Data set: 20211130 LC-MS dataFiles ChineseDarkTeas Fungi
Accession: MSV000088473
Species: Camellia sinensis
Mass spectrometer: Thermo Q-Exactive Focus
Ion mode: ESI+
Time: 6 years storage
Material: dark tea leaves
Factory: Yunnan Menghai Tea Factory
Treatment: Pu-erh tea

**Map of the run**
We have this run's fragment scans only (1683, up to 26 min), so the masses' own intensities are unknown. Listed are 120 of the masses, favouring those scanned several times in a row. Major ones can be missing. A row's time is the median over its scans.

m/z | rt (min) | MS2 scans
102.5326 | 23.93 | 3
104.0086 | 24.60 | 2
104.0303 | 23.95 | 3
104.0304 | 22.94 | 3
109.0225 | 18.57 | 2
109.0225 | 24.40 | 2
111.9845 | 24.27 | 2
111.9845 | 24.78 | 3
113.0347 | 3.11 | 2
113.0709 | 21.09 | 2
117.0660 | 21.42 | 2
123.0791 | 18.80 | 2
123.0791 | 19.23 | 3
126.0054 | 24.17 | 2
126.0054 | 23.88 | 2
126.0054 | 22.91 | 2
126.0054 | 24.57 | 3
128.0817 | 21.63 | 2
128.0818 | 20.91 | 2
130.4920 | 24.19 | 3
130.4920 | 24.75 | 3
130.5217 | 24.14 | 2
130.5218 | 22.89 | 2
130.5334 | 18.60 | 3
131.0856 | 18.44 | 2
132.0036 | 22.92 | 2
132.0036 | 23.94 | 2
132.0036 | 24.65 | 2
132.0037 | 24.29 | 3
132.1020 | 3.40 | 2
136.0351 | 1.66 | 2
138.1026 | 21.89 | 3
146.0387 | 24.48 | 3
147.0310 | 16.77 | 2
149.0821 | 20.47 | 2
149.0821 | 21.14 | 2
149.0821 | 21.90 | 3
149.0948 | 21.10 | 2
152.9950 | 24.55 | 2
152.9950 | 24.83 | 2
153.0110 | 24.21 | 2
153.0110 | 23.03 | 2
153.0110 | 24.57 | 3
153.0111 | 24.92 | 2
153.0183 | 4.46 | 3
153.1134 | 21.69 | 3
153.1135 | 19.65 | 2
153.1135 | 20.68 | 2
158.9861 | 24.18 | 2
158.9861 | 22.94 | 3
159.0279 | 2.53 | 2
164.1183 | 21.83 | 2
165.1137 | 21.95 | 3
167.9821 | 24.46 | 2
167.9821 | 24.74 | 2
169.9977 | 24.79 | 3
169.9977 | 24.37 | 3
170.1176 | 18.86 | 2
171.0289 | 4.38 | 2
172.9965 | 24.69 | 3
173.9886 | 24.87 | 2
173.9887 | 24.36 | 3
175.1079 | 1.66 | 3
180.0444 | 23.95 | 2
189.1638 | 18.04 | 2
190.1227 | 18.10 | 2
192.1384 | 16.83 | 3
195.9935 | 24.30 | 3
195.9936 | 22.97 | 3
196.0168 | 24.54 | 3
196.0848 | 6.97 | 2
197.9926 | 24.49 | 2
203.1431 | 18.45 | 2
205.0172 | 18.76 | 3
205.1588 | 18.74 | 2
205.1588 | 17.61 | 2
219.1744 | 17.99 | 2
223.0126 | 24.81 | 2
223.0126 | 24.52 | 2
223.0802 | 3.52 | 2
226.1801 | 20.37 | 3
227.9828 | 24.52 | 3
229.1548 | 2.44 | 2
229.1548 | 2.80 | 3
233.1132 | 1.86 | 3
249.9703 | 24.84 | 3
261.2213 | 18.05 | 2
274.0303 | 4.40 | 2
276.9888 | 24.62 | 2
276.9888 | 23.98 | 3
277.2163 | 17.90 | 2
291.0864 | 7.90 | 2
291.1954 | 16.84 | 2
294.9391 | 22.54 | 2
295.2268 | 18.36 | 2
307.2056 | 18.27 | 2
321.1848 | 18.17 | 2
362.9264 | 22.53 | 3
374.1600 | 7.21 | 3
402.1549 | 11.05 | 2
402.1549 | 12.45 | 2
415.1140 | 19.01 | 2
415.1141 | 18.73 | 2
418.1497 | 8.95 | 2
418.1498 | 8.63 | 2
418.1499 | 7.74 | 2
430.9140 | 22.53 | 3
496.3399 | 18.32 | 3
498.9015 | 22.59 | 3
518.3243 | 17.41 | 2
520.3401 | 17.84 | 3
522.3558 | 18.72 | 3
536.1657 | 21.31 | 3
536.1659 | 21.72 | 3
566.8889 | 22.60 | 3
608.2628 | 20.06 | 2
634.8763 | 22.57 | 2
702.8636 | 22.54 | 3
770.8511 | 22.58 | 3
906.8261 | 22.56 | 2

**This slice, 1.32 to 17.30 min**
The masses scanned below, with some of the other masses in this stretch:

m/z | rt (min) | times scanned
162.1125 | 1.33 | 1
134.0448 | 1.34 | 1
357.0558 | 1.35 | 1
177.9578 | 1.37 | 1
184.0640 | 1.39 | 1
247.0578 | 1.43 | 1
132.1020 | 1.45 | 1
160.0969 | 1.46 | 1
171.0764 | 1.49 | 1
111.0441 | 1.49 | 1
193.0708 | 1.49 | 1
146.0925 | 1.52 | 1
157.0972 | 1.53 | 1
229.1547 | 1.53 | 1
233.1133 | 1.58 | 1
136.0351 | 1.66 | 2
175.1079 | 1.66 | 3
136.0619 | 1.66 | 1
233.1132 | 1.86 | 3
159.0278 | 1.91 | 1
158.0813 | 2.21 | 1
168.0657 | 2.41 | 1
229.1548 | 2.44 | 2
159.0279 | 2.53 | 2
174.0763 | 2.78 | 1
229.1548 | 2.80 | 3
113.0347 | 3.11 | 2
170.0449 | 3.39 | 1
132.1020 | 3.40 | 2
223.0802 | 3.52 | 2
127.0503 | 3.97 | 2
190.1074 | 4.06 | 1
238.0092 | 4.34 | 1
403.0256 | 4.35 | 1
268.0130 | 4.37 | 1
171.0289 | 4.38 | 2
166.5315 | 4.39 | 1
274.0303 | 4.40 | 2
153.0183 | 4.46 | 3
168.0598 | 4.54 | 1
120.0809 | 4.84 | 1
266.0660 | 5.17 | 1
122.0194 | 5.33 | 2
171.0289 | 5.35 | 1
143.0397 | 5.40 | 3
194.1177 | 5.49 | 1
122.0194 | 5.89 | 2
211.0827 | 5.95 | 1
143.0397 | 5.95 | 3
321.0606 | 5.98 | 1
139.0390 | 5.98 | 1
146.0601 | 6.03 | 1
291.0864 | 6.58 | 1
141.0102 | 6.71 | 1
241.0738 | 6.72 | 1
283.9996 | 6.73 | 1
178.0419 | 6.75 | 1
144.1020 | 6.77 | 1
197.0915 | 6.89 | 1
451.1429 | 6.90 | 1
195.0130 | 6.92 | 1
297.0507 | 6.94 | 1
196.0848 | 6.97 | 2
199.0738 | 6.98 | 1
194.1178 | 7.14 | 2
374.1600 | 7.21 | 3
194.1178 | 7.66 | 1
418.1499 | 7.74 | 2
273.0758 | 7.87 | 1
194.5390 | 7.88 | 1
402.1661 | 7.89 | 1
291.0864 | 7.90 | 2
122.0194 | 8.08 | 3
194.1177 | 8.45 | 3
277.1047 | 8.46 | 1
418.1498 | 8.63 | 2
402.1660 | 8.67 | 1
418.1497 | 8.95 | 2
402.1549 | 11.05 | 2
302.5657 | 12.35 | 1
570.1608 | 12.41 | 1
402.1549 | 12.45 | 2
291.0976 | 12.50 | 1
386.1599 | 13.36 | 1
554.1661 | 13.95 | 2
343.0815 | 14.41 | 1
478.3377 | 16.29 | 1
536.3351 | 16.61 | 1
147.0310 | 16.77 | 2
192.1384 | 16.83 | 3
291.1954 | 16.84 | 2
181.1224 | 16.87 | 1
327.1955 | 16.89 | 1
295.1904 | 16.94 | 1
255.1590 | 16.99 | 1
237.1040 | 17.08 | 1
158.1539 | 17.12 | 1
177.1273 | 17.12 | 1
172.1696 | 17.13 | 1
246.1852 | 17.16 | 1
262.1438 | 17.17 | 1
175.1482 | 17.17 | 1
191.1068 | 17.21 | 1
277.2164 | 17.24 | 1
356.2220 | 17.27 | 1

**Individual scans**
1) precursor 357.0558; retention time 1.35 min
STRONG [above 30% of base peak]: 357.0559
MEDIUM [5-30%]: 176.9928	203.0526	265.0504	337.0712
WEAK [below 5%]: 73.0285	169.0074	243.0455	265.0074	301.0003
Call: Precursor loses C6H12O6 to 176.9928. Fragments with one fitting formula: 73.0285 C3H5O2+.

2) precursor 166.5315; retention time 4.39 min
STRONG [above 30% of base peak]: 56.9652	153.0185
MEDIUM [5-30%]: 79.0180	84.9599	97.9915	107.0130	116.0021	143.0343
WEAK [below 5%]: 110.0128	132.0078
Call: Not annotated.

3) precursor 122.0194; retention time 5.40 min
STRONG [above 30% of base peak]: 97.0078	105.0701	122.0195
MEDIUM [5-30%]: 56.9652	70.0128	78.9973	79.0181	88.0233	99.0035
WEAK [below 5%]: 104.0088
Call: Unknown.

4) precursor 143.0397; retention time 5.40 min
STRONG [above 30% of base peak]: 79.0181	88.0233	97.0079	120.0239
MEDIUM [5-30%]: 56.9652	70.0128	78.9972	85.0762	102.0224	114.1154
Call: Unassigned.

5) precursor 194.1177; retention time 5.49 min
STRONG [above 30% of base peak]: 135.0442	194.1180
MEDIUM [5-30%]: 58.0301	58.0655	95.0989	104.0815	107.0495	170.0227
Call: Likely formula C11H16NO2 ([M]+, ion C11H16NO2+). Confidence 0.85.
Structure candidates for C11H16NO2 [M]+, most likely first: (4-carboxyphenyl)methyl-trimethylazanium, C[N+](C)(C)Cc1ccc(C(=O)O)cc1 0.51 | (3-carboxyphenyl)methyl-trimethylazanium, C[N+](C)(C)Cc1cccc(C(=O)O)c1 0.06 | something else 0.43
Assigned peaks: 58.0655 = C3H8N+ | 107.0495 = C7H7O+ loss of C4H9NO | 135.0442 = C8H7O2+ loss of C3H9N | 194.1180 = C11H16NO2+ (precursor)

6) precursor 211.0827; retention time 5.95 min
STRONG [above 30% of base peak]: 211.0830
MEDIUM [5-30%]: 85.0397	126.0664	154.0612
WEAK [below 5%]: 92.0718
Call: Likely formula C8H10N4O3 ([M+H]+, ion C8H11N4O3+). Confidence 0.77.
Structure candidates for C8H10N4O3 [M+H]+, most likely first: 1,3,7-trimethyluric acid, Cn1c(=O)c2c(nc(O)n2C)n(C)c1=O 0.18 | 1,3,9-trimethyluric acid, Cn1c(=O)c2[nH]c(=O)n(C)c2n(C)c1=O 0.05 | something else 0.77
Assigned peaks: 85.0397 = C3H5N2O+ | 126.0664 = C5H8N3O+ loss of C3H3NO2 | 154.0612 = C6H8N3O2+ loss of C2H3NO | 211.0830 = C8H11N4O3+ (precursor)

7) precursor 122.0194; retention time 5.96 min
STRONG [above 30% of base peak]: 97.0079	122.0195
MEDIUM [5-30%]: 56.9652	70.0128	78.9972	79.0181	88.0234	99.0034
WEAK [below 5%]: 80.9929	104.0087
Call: Precursor loses H2O to 104.0087.

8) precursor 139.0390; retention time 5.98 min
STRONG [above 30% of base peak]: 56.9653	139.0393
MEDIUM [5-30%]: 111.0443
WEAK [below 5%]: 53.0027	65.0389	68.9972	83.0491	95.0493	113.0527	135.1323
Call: Likely formula C7H6O3 ([M+H]+, ion C7H7O3+).

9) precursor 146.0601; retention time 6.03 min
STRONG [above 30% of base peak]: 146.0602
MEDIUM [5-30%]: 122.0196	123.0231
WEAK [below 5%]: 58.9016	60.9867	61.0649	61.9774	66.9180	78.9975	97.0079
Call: Ion formula probably C9H8NO+. A better scan would help confirm this.

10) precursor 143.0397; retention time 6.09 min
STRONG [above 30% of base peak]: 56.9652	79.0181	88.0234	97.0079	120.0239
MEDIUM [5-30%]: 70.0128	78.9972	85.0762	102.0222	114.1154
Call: Not annotated.

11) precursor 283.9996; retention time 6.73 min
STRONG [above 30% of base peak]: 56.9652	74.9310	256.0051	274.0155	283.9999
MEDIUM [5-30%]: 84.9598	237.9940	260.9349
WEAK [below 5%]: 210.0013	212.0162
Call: Probably not a sample metabolite as such: calcium adduct ion, CaC10H11NO4Cl+. Confidence 0.62.

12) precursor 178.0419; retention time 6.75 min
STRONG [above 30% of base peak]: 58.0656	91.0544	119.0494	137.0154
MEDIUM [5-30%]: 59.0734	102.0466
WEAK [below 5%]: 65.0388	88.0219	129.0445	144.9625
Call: Ion formula probably C10H9ClN+. Another ion of the same compound would help confirm this.

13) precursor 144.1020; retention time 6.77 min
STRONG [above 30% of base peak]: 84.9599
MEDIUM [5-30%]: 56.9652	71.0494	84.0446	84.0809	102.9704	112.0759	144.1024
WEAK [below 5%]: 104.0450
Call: Ion formula probably C7H14NO2+. Some main peaks are unassigned, so the spectrum may be mixed.

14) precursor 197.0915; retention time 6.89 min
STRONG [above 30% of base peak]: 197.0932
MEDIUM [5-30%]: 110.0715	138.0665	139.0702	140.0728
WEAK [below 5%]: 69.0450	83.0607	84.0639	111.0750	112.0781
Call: Fragments with one fitting formula: 138.0665 C6H8N3O+, 83.0607 C4H7N2+, 69.0450 C3H5N2+.

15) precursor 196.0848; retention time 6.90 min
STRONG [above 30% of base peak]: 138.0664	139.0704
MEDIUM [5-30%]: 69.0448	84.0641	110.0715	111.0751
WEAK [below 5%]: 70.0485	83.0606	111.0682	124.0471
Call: Fragments with one fitting formula: 138.0664 C6H8N3O+, 110.0715 C5H8N3+, 69.0448 C3H5N2+.

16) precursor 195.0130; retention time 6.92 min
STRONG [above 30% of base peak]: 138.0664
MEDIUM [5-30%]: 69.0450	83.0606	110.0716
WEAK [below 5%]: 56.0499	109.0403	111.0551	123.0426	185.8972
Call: Not annotated.

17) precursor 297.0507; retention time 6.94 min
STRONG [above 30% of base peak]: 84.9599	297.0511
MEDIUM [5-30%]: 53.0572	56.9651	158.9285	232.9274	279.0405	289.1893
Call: Reads as inorganic or metal-containing ion. Confidence 0.80.

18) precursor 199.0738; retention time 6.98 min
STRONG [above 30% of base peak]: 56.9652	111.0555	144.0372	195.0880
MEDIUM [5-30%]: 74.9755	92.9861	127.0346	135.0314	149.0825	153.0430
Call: Fragments with one fitting formula: 149.0825 C7H9N4+.

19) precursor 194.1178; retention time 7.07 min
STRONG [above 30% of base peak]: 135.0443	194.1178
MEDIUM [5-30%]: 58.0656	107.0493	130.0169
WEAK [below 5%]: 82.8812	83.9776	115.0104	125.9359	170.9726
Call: Likely formula C11H16NO2 ([M]+, ion C11H16NO2+). Confidence 0.87.
Structure candidates for C11H16NO2 [M]+, most likely first: (4-carboxyphenyl)methyl-trimethylazanium, C[N+](C)(C)Cc1ccc(C(=O)O)cc1 0.52 | (3-carboxyphenyl)methyl-trimethylazanium, C[N+](C)(C)Cc1cccc(C(=O)O)c1 0.06 | something else 0.42
Assigned peaks: 58.0656 = C3H8N+ | 107.0493 = C7H7O+ loss of C4H9NO | 135.0443 = C8H7O2+ loss of C3H9N | 194.1178 = C11H16NO2+ (precursor)

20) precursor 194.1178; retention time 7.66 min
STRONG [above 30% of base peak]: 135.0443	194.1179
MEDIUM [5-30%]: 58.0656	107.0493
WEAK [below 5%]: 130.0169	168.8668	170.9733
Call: Likely formula C11H16NO2 ([M]+, ion C11H16NO2+). Confidence 0.87.
Structure candidates for C11H16NO2 [M]+, most likely first: (4-carboxyphenyl)methyl-trimethylazanium, C[N+](C)(C)Cc1ccc(C(=O)O)cc1 0.52 | (3-carboxyphenyl)methyl-trimethylazanium, C[N+](C)(C)Cc1cccc(C(=O)O)c1 0.06 | something else 0.42
Assigned peaks: 58.0656 = C3H8N+ | 107.0493 = C7H7O+ loss of C4H9NO | 135.0443 = C8H7O2+ loss of C3H9N | 194.1179 = C11H16NO2+ (precursor)

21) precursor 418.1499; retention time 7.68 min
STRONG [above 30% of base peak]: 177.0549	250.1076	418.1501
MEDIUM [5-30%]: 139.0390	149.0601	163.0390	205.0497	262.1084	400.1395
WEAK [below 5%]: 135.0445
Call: C21H23NO8, [M+H]+: N-ethyl-2-pyrrolidinone substituted flavan-3-ols (three hydroxy groups on B-ring) or an isomer (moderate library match). CCN1C(=O)CCC1c1c(O)cc(O)c2c1OC(c1cc(O)c(O)c(O)c1)C(O)C2.
Assigned peaks: 135.0445 = C8H7O2+ | 139.0390 = C7H7O3+ | 163.0390 = C9H7O3+ | 177.0549 = C10H9O3+ | 205.0497 = C11H9O4+ | 250.1076 = C13H16NO4+ | 418.1501 = C21H24NO8+ (precursor)

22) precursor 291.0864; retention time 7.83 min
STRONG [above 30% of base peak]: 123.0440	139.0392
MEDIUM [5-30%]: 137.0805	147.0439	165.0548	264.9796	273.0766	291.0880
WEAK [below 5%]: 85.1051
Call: [M+H]+ of C15H14O6; probably epicatechin, Oc1cc(O)c2c(c1)OC(c1ccc(O)c(O)c1)C(O)C2 or a near isomer. Confidence 0.84.
Structure candidates for C15H14O6 [M+H]+, most likely first: epicatechin, Oc1cc(O)c2c(c1)OC(c1ccc(O)c(O)c1)C(O)C2 0.48 | something else 0.52
Assigned peaks: 123.0440 = C7H7O2+ | 139.0392 = C7H7O3+ | 147.0439 = C9H7O2+ | 165.0548 = C9H9O3+ | 273.0766 = C15H13O5+ loss of H2O | 291.0880 = C15H15O6+ (precursor)

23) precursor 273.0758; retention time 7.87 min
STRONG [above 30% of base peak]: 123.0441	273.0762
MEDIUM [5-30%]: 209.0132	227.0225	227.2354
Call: Comes out with scan 22, and together they fit one molecule, C15H14O6, as [M+H]+ there and [M+H-H2O]+ here. The ion is then C15H13O5+.
Assigned peaks: 123.0441 = C7H7O2+ | 273.0762 = C15H13O5+ (precursor)

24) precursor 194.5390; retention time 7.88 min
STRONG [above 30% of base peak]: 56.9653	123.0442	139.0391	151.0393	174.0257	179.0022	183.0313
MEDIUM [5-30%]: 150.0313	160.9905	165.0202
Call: No annotation.

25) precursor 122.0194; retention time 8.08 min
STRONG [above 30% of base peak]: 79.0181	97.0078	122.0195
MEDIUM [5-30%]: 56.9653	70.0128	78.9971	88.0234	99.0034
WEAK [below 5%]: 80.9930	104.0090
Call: Precursor loses H2O to 104.0090.

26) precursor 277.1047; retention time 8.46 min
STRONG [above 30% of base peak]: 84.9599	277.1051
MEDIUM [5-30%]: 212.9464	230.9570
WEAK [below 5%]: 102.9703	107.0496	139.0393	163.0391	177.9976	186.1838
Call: Reads as inorganic or metal-containing ion. Confidence 0.80.

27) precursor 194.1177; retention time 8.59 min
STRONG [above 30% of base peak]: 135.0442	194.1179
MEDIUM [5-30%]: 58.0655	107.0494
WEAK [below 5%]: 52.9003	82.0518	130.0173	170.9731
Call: Likely formula C11H16NO2 ([M]+, ion C11H16NO2+). Confidence 0.88.
Structure candidates for C11H16NO2 [M]+, most likely first: (4-carboxyphenyl)methyl-trimethylazanium, C[N+](C)(C)Cc1ccc(C(=O)O)cc1 0.52 | (3-carboxyphenyl)methyl-trimethylazanium, C[N+](C)(C)Cc1cccc(C(=O)O)c1 0.06 | something else 0.42
Assigned peaks: 58.0655 = C3H8N+ | 107.0494 = C7H7O+ loss of C4H9NO | 135.0442 = C8H7O2+ loss of C3H9N | 194.1179 = C11H16NO2+ (precursor)

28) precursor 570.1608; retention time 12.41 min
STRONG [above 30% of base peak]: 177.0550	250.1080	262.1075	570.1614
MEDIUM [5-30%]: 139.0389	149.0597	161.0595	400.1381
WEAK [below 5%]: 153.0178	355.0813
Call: C28H27NO12, [M+H]+: Purines V-VIII gallate or an isomer (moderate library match). C1CC(=O)N(CC)C1c1c(O)cc(O)c2c1OC(c1cc(O)c(O)c(O)c1)C(OC(=O)c1cc(O)c(O)c(O)c1)C2.
Assigned peaks: 139.0389 = C7H7O3+ | 149.0597 = C9H9O2+ | 153.0178 = C7H5O4+ | 161.0595 = C10H9O2+ | 177.0550 = C10H9O3+ | 250.1080 = C13H16NO4+ | 262.1075 = C14H16NO4+ | 355.0813 = C19H15O7+ | 570.1614 = C28H28NO12+ (precursor)

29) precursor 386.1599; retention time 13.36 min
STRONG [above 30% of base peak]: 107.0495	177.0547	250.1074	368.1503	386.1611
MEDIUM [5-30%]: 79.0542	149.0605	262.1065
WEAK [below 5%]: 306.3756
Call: The ion is C21H24NO6+. Confidence 0.98.
Assigned peaks: 79.0542 = C6H7+ | 107.0495 = C7H7O+ | 149.0605 = C9H9O2+ | 177.0547 = C10H9O3+ | 250.1074 = C13H16NO4+ | 368.1503 = C21H22NO5+ loss of H2O | 386.1611 = C21H24NO6+ (precursor)

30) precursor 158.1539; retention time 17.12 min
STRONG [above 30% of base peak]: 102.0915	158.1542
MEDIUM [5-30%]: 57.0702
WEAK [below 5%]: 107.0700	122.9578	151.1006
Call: Likely formula C9H19NO ([M+H]+, ion C9H20NO+). Confidence 0.93.
Structure candidates for C9H19NO [M+H]+, most likely first: N,N-dibutylformamide, CCCCN(C=O)CCCC 0.24 | N-tert-butyl-2,2-dimethylpropanamide, CC(C)(C)NC(=O)C(C)(C)C 0.06 | something else 0.70
Assigned peaks: 57.0702 = C4H9+ | 102.0915 = C5H12NO+ loss of C4H8 | 158.1542 = C9H20NO+ (precursor)

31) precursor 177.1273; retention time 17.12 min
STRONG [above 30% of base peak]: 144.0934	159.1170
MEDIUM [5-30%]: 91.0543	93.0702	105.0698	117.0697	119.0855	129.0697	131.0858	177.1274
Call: Likely formula C12H16O ([M+H]+, ion C12H17O+). Confidence 0.72.
Assigned peaks: 91.0543 = C7H7+ loss of C5H10O | 93.0702 = C7H9+ loss of C5H8O | 105.0698 = C8H9+ loss of C4H8O | 117.0697 = C9H9+ loss of C3H8O | 119.0855 = C9H11+ loss of C3H6O | 129.0697 = C10H9+ | 131.0858 = C10H11+ loss of C2H6O | 144.0934 = C11H12+• | 159.1170 = C12H15+ loss of H2O | 177.1274 = C12H17O+ (precursor)

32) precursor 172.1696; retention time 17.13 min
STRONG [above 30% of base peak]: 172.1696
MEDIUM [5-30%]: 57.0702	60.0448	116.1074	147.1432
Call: Likely formula C10H21NO ([M+H]+, ion C10H22NO+). Confidence 0.94.
Structure candidates for C10H21NO [M+H]+, most likely first: N,N-Dibutylacetamide, CCCCN(CCCC)C(C)=O 0.11 | N,N-di(butan-2-yl)acetamide, CCC(C)N(C(C)=O)C(C)CC 0.03 | something else 0.86
Assigned peaks: 57.0702 = C4H9+ | 60.0448 = C2H6NO+ | 116.1074 = C6H14NO+ loss of C4H8 | 172.1696 = C10H22NO+ (precursor)

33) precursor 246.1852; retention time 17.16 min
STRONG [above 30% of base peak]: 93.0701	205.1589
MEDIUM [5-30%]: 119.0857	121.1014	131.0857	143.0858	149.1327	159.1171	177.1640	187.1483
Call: The ion is C16H24NO+. Confidence 0.93.
Assigned peaks: 93.0701 = C7H9+ | 119.0857 = C9H11+ | 121.1014 = C9H13+ | 131.0857 = C10H11+ | 143.0858 = C11H11+ | 149.1327 = C11H17+ loss of C5H7NO | 159.1171 = C12H15+ loss of C4H9NO | 177.1640 = C13H21+ loss of C3H3NO | 187.1483 = C14H19+ loss of C2H5NO | 205.1589 = C14H21O+ loss of C2H3N

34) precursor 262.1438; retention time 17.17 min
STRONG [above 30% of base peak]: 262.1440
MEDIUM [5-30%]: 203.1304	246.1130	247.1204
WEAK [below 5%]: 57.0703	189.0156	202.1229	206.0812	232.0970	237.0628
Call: Likely formula C15H19NO3 ([M+H]+, ion C15H20NO3+). Confidence 0.96.
Assigned peaks: 57.0703 = C4H9+ | 202.1229 = C13H16NO+ loss of C2H4O2 | 203.1304 = C13H17NO+• | 206.0812 = C11H12NO3+ loss of C4H8 | 232.0970 = C13H14NO3+ loss of C2H6 | 246.1130 = C14H16NO3+ loss of CH4 | 247.1204 = C14H17NO3+• | 262.1440 = C15H20NO3+ (precursor)

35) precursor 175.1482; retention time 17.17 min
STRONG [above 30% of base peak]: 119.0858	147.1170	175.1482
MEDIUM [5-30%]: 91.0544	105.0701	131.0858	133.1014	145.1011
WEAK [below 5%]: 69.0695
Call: The ion is C13H19+. Confidence 1.00.
Assigned peaks: 69.0695 = C5H9+ | 91.0544 = C7H7+ loss of C6H12 | 105.0701 = C8H9+ loss of C5H10 | 119.0858 = C9H11+ loss of C4H8 | 131.0858 = C10H11+ loss of C3H8 | 133.1014 = C10H13+ loss of C3H6 | 145.1011 = C11H13+ loss of C2H6 | 147.1170 = C11H15+ loss of C2H4 | 175.1482 = C13H19+ (precursor)

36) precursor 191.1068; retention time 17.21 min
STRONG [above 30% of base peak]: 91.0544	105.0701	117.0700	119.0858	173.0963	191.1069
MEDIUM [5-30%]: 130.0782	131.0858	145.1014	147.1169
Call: Likely formula C12H14O2 ([M+H]+, ion C12H15O2+). Confidence 0.85.
Assigned peaks: 91.0544 = C7H7+ | 105.0701 = C8H9+ loss of C4H6O2 | 117.0700 = C9H9+ loss of C3H6O2 | 119.0858 = C9H11+ loss of C3H4O2 | 130.0782 = C10H10+• | 131.0858 = C10H11+ loss of C2H4O2 | 145.1014 = C11H13+ loss of CH2O2 | 147.1169 = C11H15+ loss of CO2 | 173.0963 = C12H13O+ loss of H2O | 191.1069 = C12H15O2+ (precursor)

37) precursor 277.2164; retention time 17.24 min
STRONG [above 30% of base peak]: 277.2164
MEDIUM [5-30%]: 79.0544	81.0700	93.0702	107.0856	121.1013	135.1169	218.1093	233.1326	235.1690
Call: The ion is C18H29O2+. Confidence 1.00.
Assigned peaks: 79.0544 = C6H7+ | 81.0700 = C6H9+ | 93.0702 = C7H9+ | 107.0856 = C8H11+ | 121.1013 = C9H13+ | 135.1169 = C10H15+ | 235.1690 = C15H23O2+ loss of C3H6 | 277.2164 = C18H29O2+ (precursor)

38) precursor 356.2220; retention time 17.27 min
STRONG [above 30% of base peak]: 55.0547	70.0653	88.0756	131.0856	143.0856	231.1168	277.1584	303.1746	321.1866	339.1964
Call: The ion is C22H30NO3+. Confidence 0.98.
Assigned peaks: 55.0547 = C4H7+ | 131.0856 = C10H11+ | 143.0856 = C11H11+ | 277.1584 = C20H21O+ | 303.1746 = C22H23O+ loss of 2 H2O + NH3 | 339.1964 = C22H27O3+ loss of NH3

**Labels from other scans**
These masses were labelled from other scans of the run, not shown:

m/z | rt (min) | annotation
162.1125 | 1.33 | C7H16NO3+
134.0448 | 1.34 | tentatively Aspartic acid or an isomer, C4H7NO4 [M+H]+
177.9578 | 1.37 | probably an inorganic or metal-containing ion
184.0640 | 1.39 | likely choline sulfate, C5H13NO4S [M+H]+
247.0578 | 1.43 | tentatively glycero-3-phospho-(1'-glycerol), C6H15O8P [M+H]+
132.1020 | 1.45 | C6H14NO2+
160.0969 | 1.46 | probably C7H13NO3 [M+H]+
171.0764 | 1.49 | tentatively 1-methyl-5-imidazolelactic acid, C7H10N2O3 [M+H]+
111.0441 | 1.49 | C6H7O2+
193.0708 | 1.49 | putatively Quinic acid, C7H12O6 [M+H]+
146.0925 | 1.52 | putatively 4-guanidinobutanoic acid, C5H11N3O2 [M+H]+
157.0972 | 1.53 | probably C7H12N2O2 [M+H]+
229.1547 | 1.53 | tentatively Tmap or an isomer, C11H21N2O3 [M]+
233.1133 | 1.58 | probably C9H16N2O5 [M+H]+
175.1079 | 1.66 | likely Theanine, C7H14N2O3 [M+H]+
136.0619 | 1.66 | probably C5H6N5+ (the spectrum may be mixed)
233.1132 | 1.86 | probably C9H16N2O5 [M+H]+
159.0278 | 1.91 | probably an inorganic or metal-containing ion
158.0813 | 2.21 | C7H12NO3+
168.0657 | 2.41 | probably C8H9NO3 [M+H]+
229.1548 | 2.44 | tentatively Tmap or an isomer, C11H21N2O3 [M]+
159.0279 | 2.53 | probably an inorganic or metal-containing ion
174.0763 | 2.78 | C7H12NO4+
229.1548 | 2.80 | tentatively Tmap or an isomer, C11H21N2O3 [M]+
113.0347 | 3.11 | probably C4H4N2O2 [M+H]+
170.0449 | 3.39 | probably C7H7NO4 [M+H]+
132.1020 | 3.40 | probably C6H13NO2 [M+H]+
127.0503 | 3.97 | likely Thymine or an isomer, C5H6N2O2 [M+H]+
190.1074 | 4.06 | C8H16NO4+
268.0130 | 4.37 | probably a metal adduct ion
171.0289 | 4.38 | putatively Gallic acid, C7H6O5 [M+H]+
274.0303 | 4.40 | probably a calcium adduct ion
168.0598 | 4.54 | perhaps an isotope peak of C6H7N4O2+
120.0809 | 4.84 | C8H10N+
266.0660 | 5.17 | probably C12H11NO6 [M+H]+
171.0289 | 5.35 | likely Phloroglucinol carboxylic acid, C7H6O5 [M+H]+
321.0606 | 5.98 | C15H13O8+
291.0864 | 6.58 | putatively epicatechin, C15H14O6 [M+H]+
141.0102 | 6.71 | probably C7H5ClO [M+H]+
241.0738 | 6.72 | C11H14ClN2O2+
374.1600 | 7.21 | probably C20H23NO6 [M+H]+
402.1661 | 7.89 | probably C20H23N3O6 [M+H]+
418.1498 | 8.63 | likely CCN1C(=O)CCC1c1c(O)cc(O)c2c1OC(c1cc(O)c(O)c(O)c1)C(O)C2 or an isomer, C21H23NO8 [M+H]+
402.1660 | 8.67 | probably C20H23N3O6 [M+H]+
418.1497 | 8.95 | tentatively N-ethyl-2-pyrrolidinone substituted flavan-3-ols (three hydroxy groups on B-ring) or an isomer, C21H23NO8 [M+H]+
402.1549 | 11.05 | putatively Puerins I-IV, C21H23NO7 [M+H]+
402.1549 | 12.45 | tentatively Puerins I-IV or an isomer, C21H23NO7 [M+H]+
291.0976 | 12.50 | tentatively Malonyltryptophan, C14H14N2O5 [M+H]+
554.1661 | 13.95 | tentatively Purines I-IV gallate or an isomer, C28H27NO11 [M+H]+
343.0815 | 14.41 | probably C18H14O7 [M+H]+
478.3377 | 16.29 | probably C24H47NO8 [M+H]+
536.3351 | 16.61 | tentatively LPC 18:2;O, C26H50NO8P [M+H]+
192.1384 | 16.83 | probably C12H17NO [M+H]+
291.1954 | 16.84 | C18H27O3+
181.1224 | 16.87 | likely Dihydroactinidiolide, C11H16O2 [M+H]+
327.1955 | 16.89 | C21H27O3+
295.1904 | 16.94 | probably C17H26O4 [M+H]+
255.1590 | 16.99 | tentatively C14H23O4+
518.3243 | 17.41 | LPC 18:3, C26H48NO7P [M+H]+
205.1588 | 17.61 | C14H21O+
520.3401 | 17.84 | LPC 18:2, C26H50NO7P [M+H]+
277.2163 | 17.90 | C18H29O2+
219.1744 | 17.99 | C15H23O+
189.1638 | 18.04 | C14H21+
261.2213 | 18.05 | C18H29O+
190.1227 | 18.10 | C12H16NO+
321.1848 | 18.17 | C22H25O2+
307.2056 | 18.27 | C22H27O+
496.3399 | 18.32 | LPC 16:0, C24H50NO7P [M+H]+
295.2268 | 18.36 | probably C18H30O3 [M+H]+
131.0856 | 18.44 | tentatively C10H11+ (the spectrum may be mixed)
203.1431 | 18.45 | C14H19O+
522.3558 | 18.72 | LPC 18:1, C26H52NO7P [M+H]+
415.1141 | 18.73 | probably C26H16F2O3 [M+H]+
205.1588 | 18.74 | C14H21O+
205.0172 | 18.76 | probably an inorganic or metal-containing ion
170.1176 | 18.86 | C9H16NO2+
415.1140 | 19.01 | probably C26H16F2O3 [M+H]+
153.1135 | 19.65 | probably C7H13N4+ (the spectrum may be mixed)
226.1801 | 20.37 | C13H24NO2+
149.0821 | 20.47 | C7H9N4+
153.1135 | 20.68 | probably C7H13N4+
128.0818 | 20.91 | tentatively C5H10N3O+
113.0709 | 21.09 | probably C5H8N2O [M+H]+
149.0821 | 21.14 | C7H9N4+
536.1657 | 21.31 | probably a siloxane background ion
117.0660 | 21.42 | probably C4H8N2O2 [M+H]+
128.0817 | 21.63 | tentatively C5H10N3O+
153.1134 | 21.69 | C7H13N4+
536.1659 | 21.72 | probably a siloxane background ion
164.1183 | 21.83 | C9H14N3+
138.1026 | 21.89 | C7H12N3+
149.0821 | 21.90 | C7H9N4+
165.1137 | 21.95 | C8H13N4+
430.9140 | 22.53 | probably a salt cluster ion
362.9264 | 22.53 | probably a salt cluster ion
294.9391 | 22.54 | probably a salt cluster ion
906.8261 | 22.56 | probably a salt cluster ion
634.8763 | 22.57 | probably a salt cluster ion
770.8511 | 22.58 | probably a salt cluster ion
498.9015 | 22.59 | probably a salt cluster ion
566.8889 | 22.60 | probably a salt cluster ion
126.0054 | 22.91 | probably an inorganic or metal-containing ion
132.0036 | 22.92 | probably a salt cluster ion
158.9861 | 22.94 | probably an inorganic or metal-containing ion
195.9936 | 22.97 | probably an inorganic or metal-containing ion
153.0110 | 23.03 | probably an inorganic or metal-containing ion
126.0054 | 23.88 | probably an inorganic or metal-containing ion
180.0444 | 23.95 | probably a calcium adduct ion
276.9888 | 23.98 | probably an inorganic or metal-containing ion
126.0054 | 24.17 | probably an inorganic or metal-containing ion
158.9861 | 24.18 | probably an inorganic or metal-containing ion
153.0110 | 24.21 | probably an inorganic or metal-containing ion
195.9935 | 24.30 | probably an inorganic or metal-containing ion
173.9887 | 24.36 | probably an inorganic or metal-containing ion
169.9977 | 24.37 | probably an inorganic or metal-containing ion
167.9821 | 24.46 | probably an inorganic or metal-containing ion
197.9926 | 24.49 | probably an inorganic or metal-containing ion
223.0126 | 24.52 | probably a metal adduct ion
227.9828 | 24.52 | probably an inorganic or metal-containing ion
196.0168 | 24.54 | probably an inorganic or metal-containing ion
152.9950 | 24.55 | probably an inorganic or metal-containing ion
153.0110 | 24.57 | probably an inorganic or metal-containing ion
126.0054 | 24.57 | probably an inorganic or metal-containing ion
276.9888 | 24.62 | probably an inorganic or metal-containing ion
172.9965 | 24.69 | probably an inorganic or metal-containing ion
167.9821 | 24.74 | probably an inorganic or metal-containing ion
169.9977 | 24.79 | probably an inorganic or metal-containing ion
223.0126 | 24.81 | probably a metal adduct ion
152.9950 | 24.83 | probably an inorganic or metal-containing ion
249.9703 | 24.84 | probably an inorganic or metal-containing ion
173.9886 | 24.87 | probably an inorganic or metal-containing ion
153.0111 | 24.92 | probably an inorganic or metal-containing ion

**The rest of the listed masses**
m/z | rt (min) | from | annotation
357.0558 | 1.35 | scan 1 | unlabelled
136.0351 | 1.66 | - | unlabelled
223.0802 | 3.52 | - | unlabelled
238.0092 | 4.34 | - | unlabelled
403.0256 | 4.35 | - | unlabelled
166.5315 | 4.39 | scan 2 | unlabelled
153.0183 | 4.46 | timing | probably [M+H-H2O]+ of the molecule that gives 171.0289 (putatively Gallic acid)
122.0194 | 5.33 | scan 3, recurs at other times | unlabelled (perhaps background, or a peak's tail)
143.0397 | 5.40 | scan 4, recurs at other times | unlabelled (perhaps background, or a peak's tail)
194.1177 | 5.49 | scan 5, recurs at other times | probably C11H16NO2 [M]+ (perhaps background, or a peak's tail)
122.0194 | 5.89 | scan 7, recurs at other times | unlabelled (perhaps background, or a peak's tail)
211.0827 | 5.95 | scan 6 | probably C8H10N4O3 [M+H]+
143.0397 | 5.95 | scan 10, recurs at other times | unlabelled (perhaps background, or a peak's tail)
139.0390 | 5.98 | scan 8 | probably C7H6O3 [M+H]+
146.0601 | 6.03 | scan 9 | tentatively C9H8NO+
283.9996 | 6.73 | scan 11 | probably a calcium adduct ion
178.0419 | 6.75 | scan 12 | tentatively C10H9ClN+
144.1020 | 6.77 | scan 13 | tentatively C7H14NO2+ (the spectrum may be mixed)
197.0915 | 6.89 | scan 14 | unlabelled
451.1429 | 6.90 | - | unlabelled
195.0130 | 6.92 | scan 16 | unlabelled
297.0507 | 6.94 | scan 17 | probably an inorganic or metal-containing ion
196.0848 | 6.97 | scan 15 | unlabelled
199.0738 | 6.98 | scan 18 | unlabelled
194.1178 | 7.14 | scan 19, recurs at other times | probably C11H16NO2 [M]+ (perhaps background, or a peak's tail)
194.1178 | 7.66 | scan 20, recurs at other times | probably C11H16NO2 [M]+ (perhaps background, or a peak's tail)
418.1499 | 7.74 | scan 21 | tentatively N-ethyl-2-pyrrolidinone substituted flavan-3-ols (three hydroxy groups on B-ring) or an isomer, C21H23NO8 [M+H]+
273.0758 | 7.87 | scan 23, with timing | probably [M+H-H2O]+ of the molecule that gives 291.0864 (likely epicatechin or an isomer)
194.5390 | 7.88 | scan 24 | unlabelled
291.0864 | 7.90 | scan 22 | likely epicatechin or an isomer, C15H14O6 [M+H]+
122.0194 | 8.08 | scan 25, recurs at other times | unlabelled (perhaps background, or a peak's tail)
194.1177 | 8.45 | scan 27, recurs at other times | probably C11H16NO2 [M]+ (perhaps background, or a peak's tail)
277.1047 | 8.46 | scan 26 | probably an inorganic or metal-containing ion
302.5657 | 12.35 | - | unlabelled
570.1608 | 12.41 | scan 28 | tentatively Purines V-VIII gallate or an isomer, C28H27NO12 [M+H]+
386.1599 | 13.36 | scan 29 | C21H24NO6+
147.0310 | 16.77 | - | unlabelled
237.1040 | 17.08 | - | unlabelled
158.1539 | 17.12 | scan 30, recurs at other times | probably C9H19NO [M+H]+ (perhaps background, or a peak's tail)
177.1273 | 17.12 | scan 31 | probably C12H16O [M+H]+
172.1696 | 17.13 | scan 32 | probably C10H21NO [M+H]+
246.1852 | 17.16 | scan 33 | C16H24NO+
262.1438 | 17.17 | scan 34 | probably C15H19NO3 [M+H]+
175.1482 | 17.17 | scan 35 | C13H19+
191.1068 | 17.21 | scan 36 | probably C12H14O2 [M+H]+
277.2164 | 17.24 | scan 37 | C18H29O2+
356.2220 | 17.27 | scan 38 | C22H30NO3+
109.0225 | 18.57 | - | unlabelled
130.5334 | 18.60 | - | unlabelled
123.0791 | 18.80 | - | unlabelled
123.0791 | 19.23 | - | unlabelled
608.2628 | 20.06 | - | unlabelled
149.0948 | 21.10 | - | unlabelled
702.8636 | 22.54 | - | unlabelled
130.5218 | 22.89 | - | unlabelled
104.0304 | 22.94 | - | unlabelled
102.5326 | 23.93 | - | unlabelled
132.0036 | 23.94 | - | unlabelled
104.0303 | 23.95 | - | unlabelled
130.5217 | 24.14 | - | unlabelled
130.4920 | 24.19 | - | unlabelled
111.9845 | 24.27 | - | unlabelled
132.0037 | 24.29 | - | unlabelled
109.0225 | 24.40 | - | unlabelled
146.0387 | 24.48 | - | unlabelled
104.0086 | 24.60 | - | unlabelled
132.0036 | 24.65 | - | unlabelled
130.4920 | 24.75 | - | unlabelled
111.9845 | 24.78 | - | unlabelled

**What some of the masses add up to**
- At 4.38 min, 2 masses probably come from one molecule, putatively Gallic acid (C7H6O5): 171.0289 [M+H]+ and 153.0183 [M+H-H2O]+.
- At 7.90 min, 2 masses probably come from one molecule, likely epicatechin or an isomer (C15H14O6): 291.0864 [M+H]+ and 273.0758 [M+H-H2O]+.